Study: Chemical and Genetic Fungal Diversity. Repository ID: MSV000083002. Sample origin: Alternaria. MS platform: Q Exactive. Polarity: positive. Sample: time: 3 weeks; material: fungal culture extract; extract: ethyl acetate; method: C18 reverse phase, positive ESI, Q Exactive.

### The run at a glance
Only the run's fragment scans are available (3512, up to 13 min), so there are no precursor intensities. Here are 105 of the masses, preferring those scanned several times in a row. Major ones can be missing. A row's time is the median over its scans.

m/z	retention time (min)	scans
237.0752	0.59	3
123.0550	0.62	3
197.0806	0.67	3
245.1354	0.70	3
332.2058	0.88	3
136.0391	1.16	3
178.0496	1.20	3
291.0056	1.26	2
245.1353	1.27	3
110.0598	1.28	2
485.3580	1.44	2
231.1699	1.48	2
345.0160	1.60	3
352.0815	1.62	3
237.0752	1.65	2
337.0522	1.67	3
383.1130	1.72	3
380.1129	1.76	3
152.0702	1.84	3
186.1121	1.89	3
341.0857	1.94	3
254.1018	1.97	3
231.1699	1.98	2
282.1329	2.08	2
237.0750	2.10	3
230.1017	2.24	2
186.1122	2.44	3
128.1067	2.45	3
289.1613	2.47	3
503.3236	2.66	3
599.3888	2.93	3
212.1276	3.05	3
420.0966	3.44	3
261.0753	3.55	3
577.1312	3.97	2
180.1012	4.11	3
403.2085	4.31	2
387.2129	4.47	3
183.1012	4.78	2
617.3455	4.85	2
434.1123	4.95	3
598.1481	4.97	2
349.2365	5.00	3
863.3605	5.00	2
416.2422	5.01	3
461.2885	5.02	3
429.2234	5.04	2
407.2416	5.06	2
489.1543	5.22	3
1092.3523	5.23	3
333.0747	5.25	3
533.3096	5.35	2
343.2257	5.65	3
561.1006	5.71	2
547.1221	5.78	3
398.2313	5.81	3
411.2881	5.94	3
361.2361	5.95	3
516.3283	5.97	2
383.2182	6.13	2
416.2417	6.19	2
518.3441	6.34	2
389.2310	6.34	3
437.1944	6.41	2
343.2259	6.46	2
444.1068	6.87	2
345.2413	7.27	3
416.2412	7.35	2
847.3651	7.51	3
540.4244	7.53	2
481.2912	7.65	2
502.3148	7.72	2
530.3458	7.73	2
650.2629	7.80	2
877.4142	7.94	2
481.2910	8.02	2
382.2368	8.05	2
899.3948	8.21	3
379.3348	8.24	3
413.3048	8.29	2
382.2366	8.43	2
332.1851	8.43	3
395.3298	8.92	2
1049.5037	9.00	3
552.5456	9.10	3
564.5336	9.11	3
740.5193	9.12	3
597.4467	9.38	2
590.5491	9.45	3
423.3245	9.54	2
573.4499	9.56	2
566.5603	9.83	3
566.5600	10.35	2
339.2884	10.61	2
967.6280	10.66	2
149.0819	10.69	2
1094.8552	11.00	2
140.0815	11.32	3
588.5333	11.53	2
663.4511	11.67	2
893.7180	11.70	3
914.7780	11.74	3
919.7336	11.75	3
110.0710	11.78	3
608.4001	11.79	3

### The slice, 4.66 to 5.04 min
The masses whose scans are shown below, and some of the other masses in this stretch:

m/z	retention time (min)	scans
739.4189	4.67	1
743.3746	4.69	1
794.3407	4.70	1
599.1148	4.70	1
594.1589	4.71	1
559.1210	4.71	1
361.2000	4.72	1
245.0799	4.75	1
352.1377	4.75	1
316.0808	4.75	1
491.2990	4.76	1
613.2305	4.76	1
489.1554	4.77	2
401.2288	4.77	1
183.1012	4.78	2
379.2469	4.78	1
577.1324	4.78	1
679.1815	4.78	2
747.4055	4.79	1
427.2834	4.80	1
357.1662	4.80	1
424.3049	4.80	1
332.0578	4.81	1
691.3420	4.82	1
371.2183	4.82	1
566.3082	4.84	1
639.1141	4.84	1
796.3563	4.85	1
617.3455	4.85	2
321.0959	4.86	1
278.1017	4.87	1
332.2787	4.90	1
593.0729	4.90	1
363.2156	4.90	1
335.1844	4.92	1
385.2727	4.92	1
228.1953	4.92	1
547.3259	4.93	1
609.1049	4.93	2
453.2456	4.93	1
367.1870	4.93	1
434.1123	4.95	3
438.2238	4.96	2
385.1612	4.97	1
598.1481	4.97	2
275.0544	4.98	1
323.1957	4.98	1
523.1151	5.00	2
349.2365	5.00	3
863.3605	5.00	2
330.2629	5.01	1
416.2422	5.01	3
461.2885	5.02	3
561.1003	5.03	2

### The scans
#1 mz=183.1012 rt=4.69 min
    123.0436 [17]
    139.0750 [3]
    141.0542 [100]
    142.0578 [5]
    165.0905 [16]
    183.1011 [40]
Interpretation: C10H15O3+; most likely C10H14O3 as [M+H]+. No structure assigned.
Chance of each structure for C10H14O3 [M+H]+: CC1CCC2=C(CC(O)CC2=O)O1 (in silico) 6%; CC1CCC2=C(O1)C(O)CCC2=O (in silico) 6%; CC(C)C1CC2=C(OCCO2)C1=O 3%; Phomopone A, CC1CCC2=C(CCC(O)C2=O)O1 3%; CC1CC(O)C2=C(CCCC2=O)O1 (in silico) 3%; none of these 79%
Fragment ions: m/z 183.1011 C10H15O3+ precursor; m/z 165.0905 C10H13O2+ loss of H2O; m/z 141.0542 C7H9O3+ loss of C3H6; m/z 123.0436 C7H7O2+ loss of C3H8O

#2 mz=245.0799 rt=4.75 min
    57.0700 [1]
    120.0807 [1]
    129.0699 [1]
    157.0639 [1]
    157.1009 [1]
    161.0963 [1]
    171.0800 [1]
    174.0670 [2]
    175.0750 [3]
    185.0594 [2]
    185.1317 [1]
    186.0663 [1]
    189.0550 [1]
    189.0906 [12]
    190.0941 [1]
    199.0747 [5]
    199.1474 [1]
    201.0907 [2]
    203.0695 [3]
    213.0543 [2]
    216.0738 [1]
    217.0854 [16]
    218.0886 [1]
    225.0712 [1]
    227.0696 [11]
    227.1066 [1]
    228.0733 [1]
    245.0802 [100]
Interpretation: C14H13O4+; most likely C14H12O4 as [M+H]+. No structure assigned.
Fragment ions: m/z 245.0802 C14H13O4+ precursor; m/z 227.0696 C14H11O3+ loss of H2O; m/z 217.0854 C13H13O3+ loss of CO; m/z 213.0543 C13H9O3+ loss of CH4O; m/z 203.0695 C12H11O3+ loss of C2H2O; m/z 201.0907 C13H13O2+ loss of CO2; m/z 199.0747 C13H11O2+ loss of CH2O2; m/z 189.0906 C12H13O2+ loss of C2O2; m/z 189.0550 C11H9O3+ loss of C3H4O; m/z 185.0594 C12H9O2+ loss of C2H4O2; m/z 175.0750 C11H11O2+ loss of C3H2O2; m/z 174.0670 C11H10O2+•; m/z 171.0800 C12H11O+ loss of C2H2O3; m/z 161.0963 C11H13O+ loss of C3O3; m/z 157.1009 C12H13+ loss of C2O4; m/z 157.0639 C11H9O+ loss of C3H4O3; m/z 129.0699 C10H9+ loss of C4H4O4

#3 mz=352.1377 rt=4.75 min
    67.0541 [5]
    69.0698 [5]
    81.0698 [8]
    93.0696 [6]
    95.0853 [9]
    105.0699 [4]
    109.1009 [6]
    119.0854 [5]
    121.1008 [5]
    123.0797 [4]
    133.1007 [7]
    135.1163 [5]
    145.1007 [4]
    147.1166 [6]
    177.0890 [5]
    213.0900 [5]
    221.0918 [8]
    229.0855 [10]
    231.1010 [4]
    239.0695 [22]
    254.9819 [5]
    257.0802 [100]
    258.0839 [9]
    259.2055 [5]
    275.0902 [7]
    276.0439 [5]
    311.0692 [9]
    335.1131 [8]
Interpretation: C17H22NO7+; most likely C17H18O7 as [M+NH4]+. No structure assigned.
Fragment ions: m/z 275.0902 C15H15O5+ loss of C2H7NO2; m/z 257.0802 C15H13O4+; m/z 239.0695 C15H11O3+; m/z 231.1010 C14H15O3+ loss of C3H7NO4; m/z 229.0855 C14H13O3+ loss of C3H9NO4; m/z 213.0900 C14H13O2+ loss of C3H9NO5; m/z 147.1166 C11H15+; m/z 145.1007 C11H13+; m/z 135.1163 C10H15+; m/z 133.1007 C10H13+; m/z 123.0797 C8H11O+; m/z 121.1008 C9H13+; m/z 119.0854 C9H11+; m/z 109.1009 C8H13+; m/z 105.0699 C8H9+; m/z 95.0853 C7H11+; m/z 93.0696 C7H9+; m/z 81.0698 C6H9+; m/z 69.0698 C5H9+; m/z 67.0541 C5H7+

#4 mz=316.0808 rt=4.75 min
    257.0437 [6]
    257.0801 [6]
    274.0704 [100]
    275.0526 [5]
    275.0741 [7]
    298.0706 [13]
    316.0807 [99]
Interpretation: Ion formula probably C16H14NO6+.
Fragment ions: m/z 316.0807 C16H14NO6+ precursor; m/z 298.0706 C16H12NO5+ loss of H2O; m/z 274.0704 C14H12NO5+ loss of C2H2O; m/z 257.0801 C15H13O4+ loss of CHNO2; m/z 257.0437 C14H9O5+ loss of C2H5NO

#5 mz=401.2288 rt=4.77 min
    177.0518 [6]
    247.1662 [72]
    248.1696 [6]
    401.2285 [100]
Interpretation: C22H34NaO5+; most likely C22H34O5 as [M+Na]+. No structure assigned. Class: Prenol lipids.
Chance of each structure for C22H34O5 [M+Na]+: Tricycloalternarene 7b, COC1CCC2=C(CC3C(C(C)CCC(O)C(C)(C)O)=CCC3(C)O2)C1=O 9%; Tricycloalternarene 7a, COC1CCC(=O)C2=C1OC1(C)CC=C(C(C)CCC(O)C(C)(C)O)C1C2 7%; none of these 84%
Fragment ions: m/z 401.2285 C22H34NaO5+ precursor; m/z 247.1662 C14H24NaO2+ loss of C8H10O3; m/z 177.0518 C8H10NaO3+

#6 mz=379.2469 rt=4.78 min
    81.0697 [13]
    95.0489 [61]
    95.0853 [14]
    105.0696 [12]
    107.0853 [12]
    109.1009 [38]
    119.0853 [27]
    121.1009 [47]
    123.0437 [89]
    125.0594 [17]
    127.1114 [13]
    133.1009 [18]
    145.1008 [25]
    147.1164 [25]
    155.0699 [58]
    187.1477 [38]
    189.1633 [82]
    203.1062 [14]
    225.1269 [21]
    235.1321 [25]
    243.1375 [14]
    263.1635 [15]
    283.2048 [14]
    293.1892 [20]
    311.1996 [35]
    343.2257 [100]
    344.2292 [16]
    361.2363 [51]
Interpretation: Elutes with scan 5, and the two masses fit one molecule, C22H34O5, as [M+Na]+ there and [M+H]+ here. The ion is then C22H35O5+.
Fragment ions: m/z 361.2363 C22H33O4+ loss of H2O; m/z 343.2257 C22H31O3+ loss of 2 H2O; m/z 311.1996 C21H27O2+; m/z 293.1892 C21H25O+; m/z 283.2048 C20H27O+; m/z 263.1635 C16H23O3+ loss of C6H12O2; m/z 235.1321 C14H19O3+ loss of C8H16O2; m/z 203.1062 C13H15O2+ loss of C9H20O3; m/z 189.1633 C14H21+ loss of C8H14O5; m/z 187.1477 C14H19+ loss of C8H16O5; m/z 155.0699 C8H11O3+; m/z 147.1164 C11H15+; m/z 145.1008 C11H13+; m/z 133.1009 C10H13+; m/z 127.1114 C8H15O+; m/z 125.0594 C7H9O2+; m/z 123.0437 C7H7O2+; m/z 121.1009 C9H13+; m/z 119.0853 C9H11+; m/z 109.1009 C8H13+; m/z 107.0853 C8H11+; m/z 105.0696 C8H9+; m/z 95.0853 C7H11+; m/z 95.0489 C6H7O+; m/z 81.0697 C6H9+

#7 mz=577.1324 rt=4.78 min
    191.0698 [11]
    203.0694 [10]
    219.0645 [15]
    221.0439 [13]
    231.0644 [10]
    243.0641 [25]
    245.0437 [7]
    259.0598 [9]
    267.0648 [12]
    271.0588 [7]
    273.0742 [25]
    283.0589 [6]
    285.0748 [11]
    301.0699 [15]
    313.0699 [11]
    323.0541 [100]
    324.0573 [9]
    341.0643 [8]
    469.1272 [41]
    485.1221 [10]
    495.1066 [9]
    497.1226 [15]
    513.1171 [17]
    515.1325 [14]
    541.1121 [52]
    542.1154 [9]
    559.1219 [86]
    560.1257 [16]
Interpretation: The ion is C30H25O12+.
Fragment ions: m/z 559.1219 C30H23O11+ loss of H2O; m/z 541.1121 C30H21O10+ loss of 2 H2O; m/z 515.1325 C29H23O9+ loss of CH2O3; m/z 513.1171 C29H21O9+ loss of CH2O2 + H2O; m/z 497.1226 C29H21O8+ loss of CH4O4; m/z 495.1066 C29H19O8+; m/z 485.1221 C28H21O8+ loss of C2H4O4; m/z 469.1272 C28H21O7+ loss of C2H4O5; m/z 341.0643 C18H13O7+; m/z 323.0541 C18H11O6+; m/z 313.0699 C17H13O6+; m/z 301.0699 C16H13O6+; m/z 285.0748 C16H13O5+; m/z 283.0589 C16H11O5+; m/z 273.0742 C15H13O5+; m/z 271.0588 C15H11O5+; m/z 267.0648 C16H11O4+; m/z 259.0598 C14H11O5+; m/z 245.0437 C13H9O5+; m/z 243.0641 C14H11O4+; m/z 231.0644 C13H11O4+; m/z 221.0439 C11H9O5+; m/z 219.0645 C12H11O4+; m/z 203.0694 C12H11O3+; m/z 191.0698 C11H11O3+

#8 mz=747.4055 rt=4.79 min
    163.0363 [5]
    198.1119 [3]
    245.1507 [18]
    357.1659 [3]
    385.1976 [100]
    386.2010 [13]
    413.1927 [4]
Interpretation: The ion is C42H60NaO10+. Class: Naphthopyrans.
Fragment ions: m/z 413.1927 C22H30NaO6+; m/z 385.1976 C21H30NaO5+; m/z 245.1507 C14H22NaO2+; m/z 163.0363 C7H8NaO3+

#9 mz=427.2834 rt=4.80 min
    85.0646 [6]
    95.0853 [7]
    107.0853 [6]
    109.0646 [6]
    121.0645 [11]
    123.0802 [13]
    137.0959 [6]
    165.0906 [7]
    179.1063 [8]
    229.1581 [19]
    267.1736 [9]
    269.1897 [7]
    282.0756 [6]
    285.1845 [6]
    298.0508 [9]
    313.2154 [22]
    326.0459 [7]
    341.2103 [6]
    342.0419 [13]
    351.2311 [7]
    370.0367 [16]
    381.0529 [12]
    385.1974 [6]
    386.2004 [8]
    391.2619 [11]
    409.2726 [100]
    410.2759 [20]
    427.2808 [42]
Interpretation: The ion is C27H39O4+.
Fragment ions: m/z 427.2808 C27H39O4+ precursor; m/z 409.2726 C27H37O3+ loss of H2O; m/z 391.2619 C27H35O2+ loss of 2 H2O; m/z 351.2311 C24H31O2+ loss of C3H8O2; m/z 341.2103 C22H29O3+ loss of C5H10O; m/z 313.2154 C21H29O2+ loss of C6H10O2; m/z 285.1845 C19H25O2+ loss of C8H14O2; m/z 269.1897 C19H25O+ loss of C8H14O3; m/z 267.1736 C19H23O+ loss of C8H16O3; m/z 229.1581 C16H21O+ loss of C11H18O3; m/z 179.1063 C11H15O2+; m/z 165.0906 C10H13O2+; m/z 137.0959 C9H13O+; m/z 123.0802 C8H11O+; m/z 121.0645 C8H9O+; m/z 109.0646 C7H9O+; m/z 107.0853 C8H11+; m/z 95.0853 C7H11+; m/z 85.0646 C5H9O+

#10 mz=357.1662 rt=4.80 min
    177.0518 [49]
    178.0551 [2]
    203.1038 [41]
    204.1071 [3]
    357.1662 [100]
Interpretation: C19H26NaO5+; most likely C19H26O5 as [M+Na]+. No structure assigned.
Fragment ions: m/z 357.1662 C19H26NaO5+ precursor; m/z 203.1038 C11H16NaO2+ loss of C8H10O3; m/z 177.0518 C8H10NaO3+ loss of C11H16O2

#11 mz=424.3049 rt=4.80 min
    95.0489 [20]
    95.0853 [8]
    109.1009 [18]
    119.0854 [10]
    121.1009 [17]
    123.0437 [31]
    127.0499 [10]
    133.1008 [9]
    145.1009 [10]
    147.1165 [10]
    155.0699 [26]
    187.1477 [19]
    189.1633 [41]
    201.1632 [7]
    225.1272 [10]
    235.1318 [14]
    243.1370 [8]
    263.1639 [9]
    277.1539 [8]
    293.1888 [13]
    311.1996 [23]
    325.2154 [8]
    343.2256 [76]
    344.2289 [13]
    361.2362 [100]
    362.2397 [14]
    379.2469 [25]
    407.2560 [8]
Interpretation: C24H42NO5+; most likely C24H38O5 as [M+NH4]+. No structure assigned.
Fragment ions: m/z 379.2469 C22H35O5+ loss of C2H7N; m/z 361.2362 C22H33O4+; m/z 343.2256 C22H31O3+; m/z 325.2154 C22H29O2+; m/z 311.1996 C21H27O2+; m/z 293.1888 C21H25O+; m/z 263.1639 C16H23O3+ loss of C8H19NO2; m/z 235.1318 C14H19O3+ loss of C10H23NO2; m/z 225.1272 C16H17O+; m/z 201.1632 C15H21+; m/z 189.1633 C14H21+; m/z 187.1477 C14H19+; m/z 155.0699 C8H11O3+; m/z 147.1165 C11H15+; m/z 145.1009 C11H13+; m/z 133.1008 C10H13+; m/z 123.0437 C7H7O2+; m/z 121.1009 C9H13+; m/z 119.0854 C9H11+; m/z 109.1009 C8H13+; m/z 95.0853 C7H11+; m/z 95.0489 C6H7O+

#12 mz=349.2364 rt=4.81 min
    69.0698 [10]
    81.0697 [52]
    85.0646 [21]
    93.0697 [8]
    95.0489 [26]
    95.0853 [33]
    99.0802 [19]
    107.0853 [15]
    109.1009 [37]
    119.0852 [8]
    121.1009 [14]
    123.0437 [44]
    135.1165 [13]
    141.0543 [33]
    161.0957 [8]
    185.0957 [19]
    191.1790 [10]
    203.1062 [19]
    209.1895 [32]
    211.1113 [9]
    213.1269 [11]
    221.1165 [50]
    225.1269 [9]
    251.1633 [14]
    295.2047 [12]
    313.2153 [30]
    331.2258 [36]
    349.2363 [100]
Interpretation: C21H33O4+; most likely C21H32O4 as [M+H]+. No structure assigned.
Fragment ions: m/z 349.2363 C21H33O4+ precursor; m/z 331.2258 C21H31O3+ loss of H2O; m/z 313.2153 C21H29O2+ loss of 2 H2O; m/z 295.2047 C21H27O+ loss of 3 H2O; m/z 251.1633 C15H23O3+ loss of C6H10O; m/z 221.1165 C13H17O3+ loss of C8H16O; m/z 209.1895 C14H25O+ loss of C7H8O3; m/z 203.1062 C13H15O2+ loss of C8H18O2; m/z 191.1790 C14H23+ loss of C7H10O4; m/z 185.0957 C13H13O+; m/z 161.0957 C11H13O+ loss of C10H20O3; m/z 141.0543 C7H9O3+; m/z 135.1165 C10H15+; m/z 123.0437 C7H7O2+; m/z 121.1009 C9H13+; m/z 119.0852 C9H11+; m/z 109.1009 C8H13+; m/z 107.0853 C8H11+; m/z 99.0802 C6H11O+; m/z 95.0853 C7H11+; m/z 95.0489 C6H7O+; m/z 93.0697 C7H9+; m/z 85.0646 C5H9O+; m/z 81.0697 C6H9+; m/z 69.0698 C5H9+

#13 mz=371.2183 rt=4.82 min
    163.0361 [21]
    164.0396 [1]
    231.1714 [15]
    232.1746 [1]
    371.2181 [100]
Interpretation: C21H32NaO4+; most likely C21H32O4 as [M+Na]+. No structure assigned.
Chance of each structure for C21H32O4 [M+Na]+: ACTG toxin B, CC(C)=CCC=C(C)C1CCC(C)(O)C1CC1=C(O)CCC(O)C1=O 4%; CC(C)=CCCC(C)C1(O)CCC2(C)OC3=C(CC21)C(=O)C(O)CC3 4%; Tricycloalternarene I, CC(C)=CCCC(C)(O)C1CCC2(C)OC3=C(CC12)C(=O)C(O)CC3 4%; none of these 88%
Fragment ions: m/z 371.2181 C21H32NaO4+ precursor; m/z 231.1714 C14H24NaO+ loss of C7H8O3; m/z 163.0361 C7H8NaO3+

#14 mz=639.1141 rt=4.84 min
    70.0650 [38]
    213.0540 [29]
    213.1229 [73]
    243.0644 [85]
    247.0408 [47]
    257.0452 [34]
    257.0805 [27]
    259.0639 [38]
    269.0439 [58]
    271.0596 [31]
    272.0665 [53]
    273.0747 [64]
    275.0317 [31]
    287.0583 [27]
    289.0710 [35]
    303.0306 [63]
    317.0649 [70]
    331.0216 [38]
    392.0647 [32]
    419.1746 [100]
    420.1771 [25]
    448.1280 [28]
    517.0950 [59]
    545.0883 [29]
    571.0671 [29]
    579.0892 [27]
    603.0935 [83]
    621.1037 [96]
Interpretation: C25H31BrF3N2O9+ fits the precursor's mass; [M+H]+ of C25H30BrF3N2O9. Structure not assigned.
Fragment ions: m/z 621.1037 C25H29BrF3N2O8+ loss of H2O; m/z 603.0935 C25H27BrF3N2O7+ loss of 2 H2O; m/z 579.0892 C23H28BrF2NO9+•; m/z 571.0671 C24H23BrF3N2O6+; m/z 545.0883 C23H25BrF3N2O5+ loss of C2H6O4; m/z 273.0747 C15H13O5+; m/z 272.0665 C15H12O5+•; m/z 269.0439 C15H9O5+; m/z 247.0408 C10H9F2O5+; m/z 243.0644 C14H11O4+; m/z 213.1229 C10H17N2O3+; m/z 213.0540 C13H9O3+; m/z 70.0650 C4H8N+

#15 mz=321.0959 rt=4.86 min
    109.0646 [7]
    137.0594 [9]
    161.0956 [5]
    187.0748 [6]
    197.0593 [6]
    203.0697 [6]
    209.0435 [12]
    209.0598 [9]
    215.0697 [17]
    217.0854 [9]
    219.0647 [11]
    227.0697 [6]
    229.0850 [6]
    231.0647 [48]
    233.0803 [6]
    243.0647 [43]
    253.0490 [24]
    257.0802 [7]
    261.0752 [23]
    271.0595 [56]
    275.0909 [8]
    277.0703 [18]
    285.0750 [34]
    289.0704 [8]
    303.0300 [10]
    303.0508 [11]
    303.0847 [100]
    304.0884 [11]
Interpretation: C16H17O7+; most likely C16H16O7 as [M+H]+. No structure assigned.
Fragment ions: m/z 303.0847 C16H15O6+ loss of H2O; m/z 289.0704 C15H13O6+ loss of CH4O; m/z 285.0750 C16H13O5+ loss of 2 H2O; m/z 277.0703 C14H13O6+ loss of C2H4O; m/z 275.0909 C15H15O5+ loss of CH2O2; m/z 271.0595 C15H11O5+; m/z 261.0752 C14H13O5+ loss of C2H4O2; m/z 257.0802 C15H13O4+ loss of CH2O2 + H2O; m/z 253.0490 C15H9O4+; m/z 243.0647 C14H11O4+ loss of C2H6O3; m/z 233.0803 C13H13O4+ loss of C3H4O3; m/z 231.0647 C13H11O4+ loss of C3H6O3; m/z 229.0850 C14H13O3+ loss of C2H4O4; m/z 227.0697 C14H11O3+ loss of C2H6O4; m/z 219.0647 C12H11O4+ loss of C4H6O3; m/z 217.0854 C13H13O3+ loss of C3H4O4; m/z 215.0697 C13H11O3+ loss of C3H6O4; m/z 209.0598 C14H9O2+; m/z 209.0435 C10H9O5+ loss of C6H8O2; m/z 203.0697 C12H11O3+ loss of C4H6O4; m/z 197.0593 C13H9O2+ loss of C3H8O5; m/z 187.0748 C12H11O2+ loss of C4H6O5; m/z 161.0956 C11H13O+ loss of C5H4O6; m/z 137.0594 C8H9O2+ loss of C8H8O5; m/z 109.0646 C7H9O+

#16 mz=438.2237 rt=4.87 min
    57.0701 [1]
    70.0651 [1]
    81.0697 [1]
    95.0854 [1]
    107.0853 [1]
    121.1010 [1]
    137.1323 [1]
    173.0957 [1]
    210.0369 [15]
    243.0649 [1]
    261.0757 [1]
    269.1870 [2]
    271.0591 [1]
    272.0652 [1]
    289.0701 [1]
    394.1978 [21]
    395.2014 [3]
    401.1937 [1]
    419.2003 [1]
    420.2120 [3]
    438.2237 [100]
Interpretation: C24H33NNaO5+; most likely C24H33NO5 as [M+Na]+. No structure assigned.
Fragment ions: m/z 438.2237 C24H33NNaO5+ precursor; m/z 394.1978 C22H29NNaO4+ loss of C2H4O; m/z 271.0591 C15H11O5+; m/z 269.1870 C17H26NaO+ loss of C7H7NO4; m/z 261.0757 C14H13O5+ loss of C10H20NNa; m/z 243.0649 C14H11O4+ loss of C10H22NNaO; m/z 210.0369 C7H9NNaO5+; m/z 137.1323 C10H17+; m/z 95.0854 C7H11+; m/z 70.0651 C4H8N+; m/z 57.0701 C4H9+

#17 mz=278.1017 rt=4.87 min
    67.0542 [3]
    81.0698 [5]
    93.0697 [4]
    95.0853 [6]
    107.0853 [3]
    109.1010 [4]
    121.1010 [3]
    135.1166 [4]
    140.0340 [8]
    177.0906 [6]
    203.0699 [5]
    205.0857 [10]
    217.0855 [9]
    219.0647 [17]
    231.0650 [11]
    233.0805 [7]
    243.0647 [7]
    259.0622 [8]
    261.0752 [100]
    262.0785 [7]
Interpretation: C14H16NO5+; most likely C14H12O5 as [M+NH4]+. No structure assigned.
Fragment ions: m/z 261.0752 C14H13O5+ loss of NH3; m/z 243.0647 C14H11O4+ loss of H2O + NH3; m/z 233.0805 C13H13O4+ loss of CH3NO; m/z 231.0650 C13H11O4+ loss of CH5NO; m/z 219.0647 C12H11O4+ loss of C2H5NO; m/z 217.0855 C13H13O3+ loss of CH3NO2; m/z 205.0857 C12H13O3+ loss of C2H3NO2; m/z 203.0699 C12H11O3+ loss of C2H5NO2; m/z 177.0906 C11H13O2+ loss of C3H3NO3; m/z 95.0853 C7H11+ loss of C7H5NO5; m/z 81.0698 C6H9+ loss of C8H7NO5

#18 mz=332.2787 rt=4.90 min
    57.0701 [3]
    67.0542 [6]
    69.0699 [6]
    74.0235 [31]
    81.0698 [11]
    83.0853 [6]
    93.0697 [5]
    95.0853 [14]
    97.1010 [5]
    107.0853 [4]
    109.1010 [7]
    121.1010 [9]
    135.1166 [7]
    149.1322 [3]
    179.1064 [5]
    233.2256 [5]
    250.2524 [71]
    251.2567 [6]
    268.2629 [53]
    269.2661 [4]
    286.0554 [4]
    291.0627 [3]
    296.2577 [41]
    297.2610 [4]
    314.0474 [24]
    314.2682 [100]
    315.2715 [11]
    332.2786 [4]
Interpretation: C18H38NO4+; most likely C18H37NO4 as [M+H]+. No structure assigned. Class: Fatty Acyls.
Chance of each structure for C18H37NO4 [M+H]+: Simplifungin, CCCCCCC(O)CCCCCCCCC(O)C(N)C(=O)O 10%; CCCCCCCCCCCCCC(O)CC(O)C(N)C(=O)O (in silico) 3%; none of these 87%
Fragment ions: m/z 332.2786 C18H38NO4+ precursor; m/z 314.2682 C18H36NO3+ loss of H2O; m/z 296.2577 C18H34NO2+ loss of 2 H2O; m/z 268.2629 C17H34NO+ loss of CH2O2 + H2O; m/z 250.2524 C17H32N+; m/z 233.2256 C17H29+; m/z 179.1064 C11H15O2+; m/z 135.1166 C10H15+; m/z 121.1010 C9H13+; m/z 109.1010 C8H13+; m/z 107.0853 C8H11+; m/z 97.1010 C7H13+; m/z 95.0853 C7H11+; m/z 93.0697 C7H9+; m/z 83.0853 C6H11+; m/z 81.0698 C6H9+; m/z 74.0235 C2H4NO2+; m/z 69.0699 C5H9+; m/z 67.0542 C5H7+

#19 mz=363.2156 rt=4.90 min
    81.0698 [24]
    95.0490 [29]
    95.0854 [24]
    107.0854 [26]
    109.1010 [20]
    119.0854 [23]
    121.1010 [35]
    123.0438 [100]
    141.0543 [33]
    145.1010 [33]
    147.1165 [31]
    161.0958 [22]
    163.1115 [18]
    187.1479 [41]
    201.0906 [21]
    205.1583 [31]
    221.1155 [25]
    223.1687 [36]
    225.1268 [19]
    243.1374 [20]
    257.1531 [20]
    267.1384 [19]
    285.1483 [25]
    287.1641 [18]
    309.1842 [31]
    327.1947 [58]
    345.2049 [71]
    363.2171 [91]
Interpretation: The ion is C21H31O5+.
Fragment ions: m/z 363.2171 C21H31O5+ precursor; m/z 345.2049 C21H29O4+ loss of H2O; m/z 327.1947 C21H27O3+ loss of 2 H2O; m/z 309.1842 C21H25O2+ loss of 3 H2O; m/z 287.1641 C18H23O3+ loss of C3H8O2; m/z 285.1483 C18H21O3+; m/z 257.1531 C17H21O2+ loss of C4H10O3; m/z 243.1374 C16H19O2+ loss of C5H12O3; m/z 223.1687 C14H23O2+ loss of C7H8O3; m/z 205.1583 C14H21O+ loss of C7H10O4; m/z 201.0906 C13H13O2+ loss of C8H18O3; m/z 187.1479 C14H19+ loss of C7H12O5; m/z 163.1115 C11H15O+; m/z 161.0958 C11H13O+; m/z 147.1165 C11H15+; m/z 145.1010 C11H13+; m/z 141.0543 C7H9O3+; m/z 123.0438 C7H7O2+; m/z 121.1010 C9H13+; m/z 119.0854 C9H11+; m/z 109.1010 C8H13+; m/z 107.0854 C8H11+; m/z 95.0854 C7H11+; m/z 95.0490 C6H7O+; m/z 81.0698 C6H9+

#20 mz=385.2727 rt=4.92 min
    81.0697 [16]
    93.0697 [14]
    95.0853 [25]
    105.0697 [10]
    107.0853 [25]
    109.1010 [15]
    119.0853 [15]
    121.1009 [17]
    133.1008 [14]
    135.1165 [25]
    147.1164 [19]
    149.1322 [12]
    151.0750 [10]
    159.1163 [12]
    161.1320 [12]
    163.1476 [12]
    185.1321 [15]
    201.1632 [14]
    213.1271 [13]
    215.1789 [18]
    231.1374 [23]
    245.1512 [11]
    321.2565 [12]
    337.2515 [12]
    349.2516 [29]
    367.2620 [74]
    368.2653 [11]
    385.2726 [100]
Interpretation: The ion is C25H37O3+.
Fragment ions: m/z 385.2726 C25H37O3+ precursor; m/z 367.2620 C25H35O2+ loss of H2O; m/z 349.2516 C25H33O+ loss of 2 H2O; m/z 337.2515 C24H33O+ loss of CH4O2; m/z 321.2565 C24H33+ loss of CH2O2 + H2O; m/z 231.1374 C15H19O2+ loss of C10H18O; m/z 215.1789 C16H23+ loss of C9H14O3; m/z 213.1271 C15H17O+ loss of C10H20O2; m/z 201.1632 C15H21+ loss of C10H16O3; m/z 185.1321 C14H17+; m/z 163.1476 C12H19+; m/z 161.1320 C12H17+; m/z 159.1163 C12H15+; m/z 151.0750 C9H11O2+; m/z 149.1322 C11H17+; m/z 147.1164 C11H15+; m/z 135.1165 C10H15+; m/z 133.1008 C10H13+; m/z 121.1009 C9H13+; m/z 119.0853 C9H11+; m/z 109.1010 C8H13+; m/z 107.0853 C8H11+; m/z 105.0697 C8H9+; m/z 95.0853 C7H11+; m/z 93.0697 C7H9+; m/z 81.0697 C6H9+

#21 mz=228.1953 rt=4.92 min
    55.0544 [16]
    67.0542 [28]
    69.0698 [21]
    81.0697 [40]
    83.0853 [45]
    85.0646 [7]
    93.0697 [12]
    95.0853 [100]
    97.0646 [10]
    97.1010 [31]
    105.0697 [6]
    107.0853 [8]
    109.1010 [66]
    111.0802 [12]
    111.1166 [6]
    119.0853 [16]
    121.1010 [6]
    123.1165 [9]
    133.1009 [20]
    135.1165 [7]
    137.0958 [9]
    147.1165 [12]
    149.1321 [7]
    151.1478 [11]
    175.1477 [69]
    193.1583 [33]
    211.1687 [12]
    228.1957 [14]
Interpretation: The ion is C13H26NO2+. Class: Fatty Acyls.
Fragment ions: m/z 228.1957 C13H26NO2+ precursor; m/z 211.1687 C13H23O2+ loss of NH3; m/z 193.1583 C13H21O+ loss of H2O + NH3; m/z 175.1477 C13H19+ loss of 2 H2O + NH3; m/z 151.1478 C11H19+ loss of C2H7NO2; m/z 149.1321 C11H17+; m/z 147.1165 C11H15+; m/z 135.1165 C10H15+; m/z 133.1009 C10H13+; m/z 123.1165 C9H15+ loss of C4H11NO2; m/z 121.1010 C9H13+; m/z 119.0853 C9H11+; m/z 111.1166 C8H15+ loss of C5H11NO2; m/z 111.0802 C7H11O+ loss of C6H15NO; m/z 109.1010 C8H13+ loss of C5H13NO2; m/z 107.0853 C8H11+; m/z 105.0697 C8H9+; m/z 97.1010 C7H13+ loss of C6H13NO2; m/z 97.0646 C6H9O+ loss of C7H17NO; m/z 95.0853 C7H11+ loss of C6H15NO2; m/z 93.0697 C7H9+; m/z 85.0646 C5H9O+ loss of C8H17NO; m/z 83.0853 C6H11+ loss of C7H15NO2; m/z 81.0697 C6H9+ loss of C7H17NO2; m/z 69.0698 C5H9+ loss of C8H17NO2; m/z 67.0542 C5H7+ loss of C8H19NO2; m/z 55.0544 C4H7+ loss of C9H19NO2

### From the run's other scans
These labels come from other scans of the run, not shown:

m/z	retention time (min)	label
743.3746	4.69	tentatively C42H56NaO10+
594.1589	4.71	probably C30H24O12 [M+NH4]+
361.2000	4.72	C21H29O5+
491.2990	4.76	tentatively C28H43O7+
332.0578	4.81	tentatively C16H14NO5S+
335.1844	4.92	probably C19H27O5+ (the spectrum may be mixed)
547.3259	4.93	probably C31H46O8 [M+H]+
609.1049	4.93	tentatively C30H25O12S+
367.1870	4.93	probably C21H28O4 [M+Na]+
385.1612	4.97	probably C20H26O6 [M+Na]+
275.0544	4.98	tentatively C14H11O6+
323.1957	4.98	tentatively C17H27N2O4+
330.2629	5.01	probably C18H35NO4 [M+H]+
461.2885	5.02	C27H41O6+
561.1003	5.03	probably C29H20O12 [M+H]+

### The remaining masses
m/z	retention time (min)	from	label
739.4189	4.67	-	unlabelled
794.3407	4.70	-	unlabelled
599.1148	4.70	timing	probably [M+Na]+ of the molecule that gives 594.1589 (C30H24O12)
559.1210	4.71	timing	probably [M+H-H2O]+ of the molecule that gives 594.1589 (C30H24O12)
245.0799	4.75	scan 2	probably C14H12O4 [M+H]+
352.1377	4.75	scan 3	probably C17H18O7 [M+NH4]+
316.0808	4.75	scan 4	tentatively C16H14NO6+
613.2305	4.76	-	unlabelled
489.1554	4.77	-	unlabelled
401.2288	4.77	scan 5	probably C22H34O5 [M+Na]+
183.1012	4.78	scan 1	probably C10H14O3 [M+H]+
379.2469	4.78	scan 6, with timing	probably [M+H]+ of the molecule that gives 401.2288 (C22H34O5)
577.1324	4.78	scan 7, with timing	probably [M+H]+ of the molecule that gives 594.1589 (C30H24O12)
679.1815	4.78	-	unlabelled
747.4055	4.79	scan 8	C42H60NaO10+
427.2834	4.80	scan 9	C27H39O4+
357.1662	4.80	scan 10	probably C19H26O5 [M+Na]+
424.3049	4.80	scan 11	probably C24H38O5 [M+NH4]+
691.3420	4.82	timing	probably [2M+Na]+ of the molecule that gives 357.1662 (C19H26O5)
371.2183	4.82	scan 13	probably C21H32O4 [M+Na]+
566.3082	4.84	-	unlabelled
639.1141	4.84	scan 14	probably C25H30BrF3N2O9 [M+H]+
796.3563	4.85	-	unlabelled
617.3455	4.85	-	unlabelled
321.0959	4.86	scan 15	probably C16H16O7 [M+H]+
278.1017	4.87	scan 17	probably C14H12O5 [M+NH4]+
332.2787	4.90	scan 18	probably C18H37NO4 [M+H]+
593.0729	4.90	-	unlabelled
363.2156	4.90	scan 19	C21H31O5+
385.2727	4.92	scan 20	C25H37O3+
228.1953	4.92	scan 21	C13H26NO2+
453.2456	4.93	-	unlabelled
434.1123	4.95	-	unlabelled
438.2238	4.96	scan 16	probably C24H33NO5 [M+Na]+
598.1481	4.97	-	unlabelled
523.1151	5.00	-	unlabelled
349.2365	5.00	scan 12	probably C21H32O4 [M+H]+
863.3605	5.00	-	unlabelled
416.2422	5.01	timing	probably [M+H]+ of the molecule that gives 438.2238 (C24H33NO5)

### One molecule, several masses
- At 4.71 min, 4 masses probably come from one molecule, C30H24O12: 594.1589 [M+NH4]+, 577.1324 [M+H]+, 599.1148 [M+Na]+ and 559.1210 [M+H-H2O]+.
- At 4.77 min, 2 masses probably come from one molecule, C22H34O5: 401.2288 [M+Na]+ and 379.2469 [M+H]+.
- At 4.80 min, 2 masses probably come from one molecule, C19H26O5: 357.1662 [M+Na]+ and 691.3420 [2M+Na]+.
- At 4.96 min, 2 masses probably come from one molecule, C24H33NO5: 438.2238 [M+Na]+ and 416.2422 [M+H]+.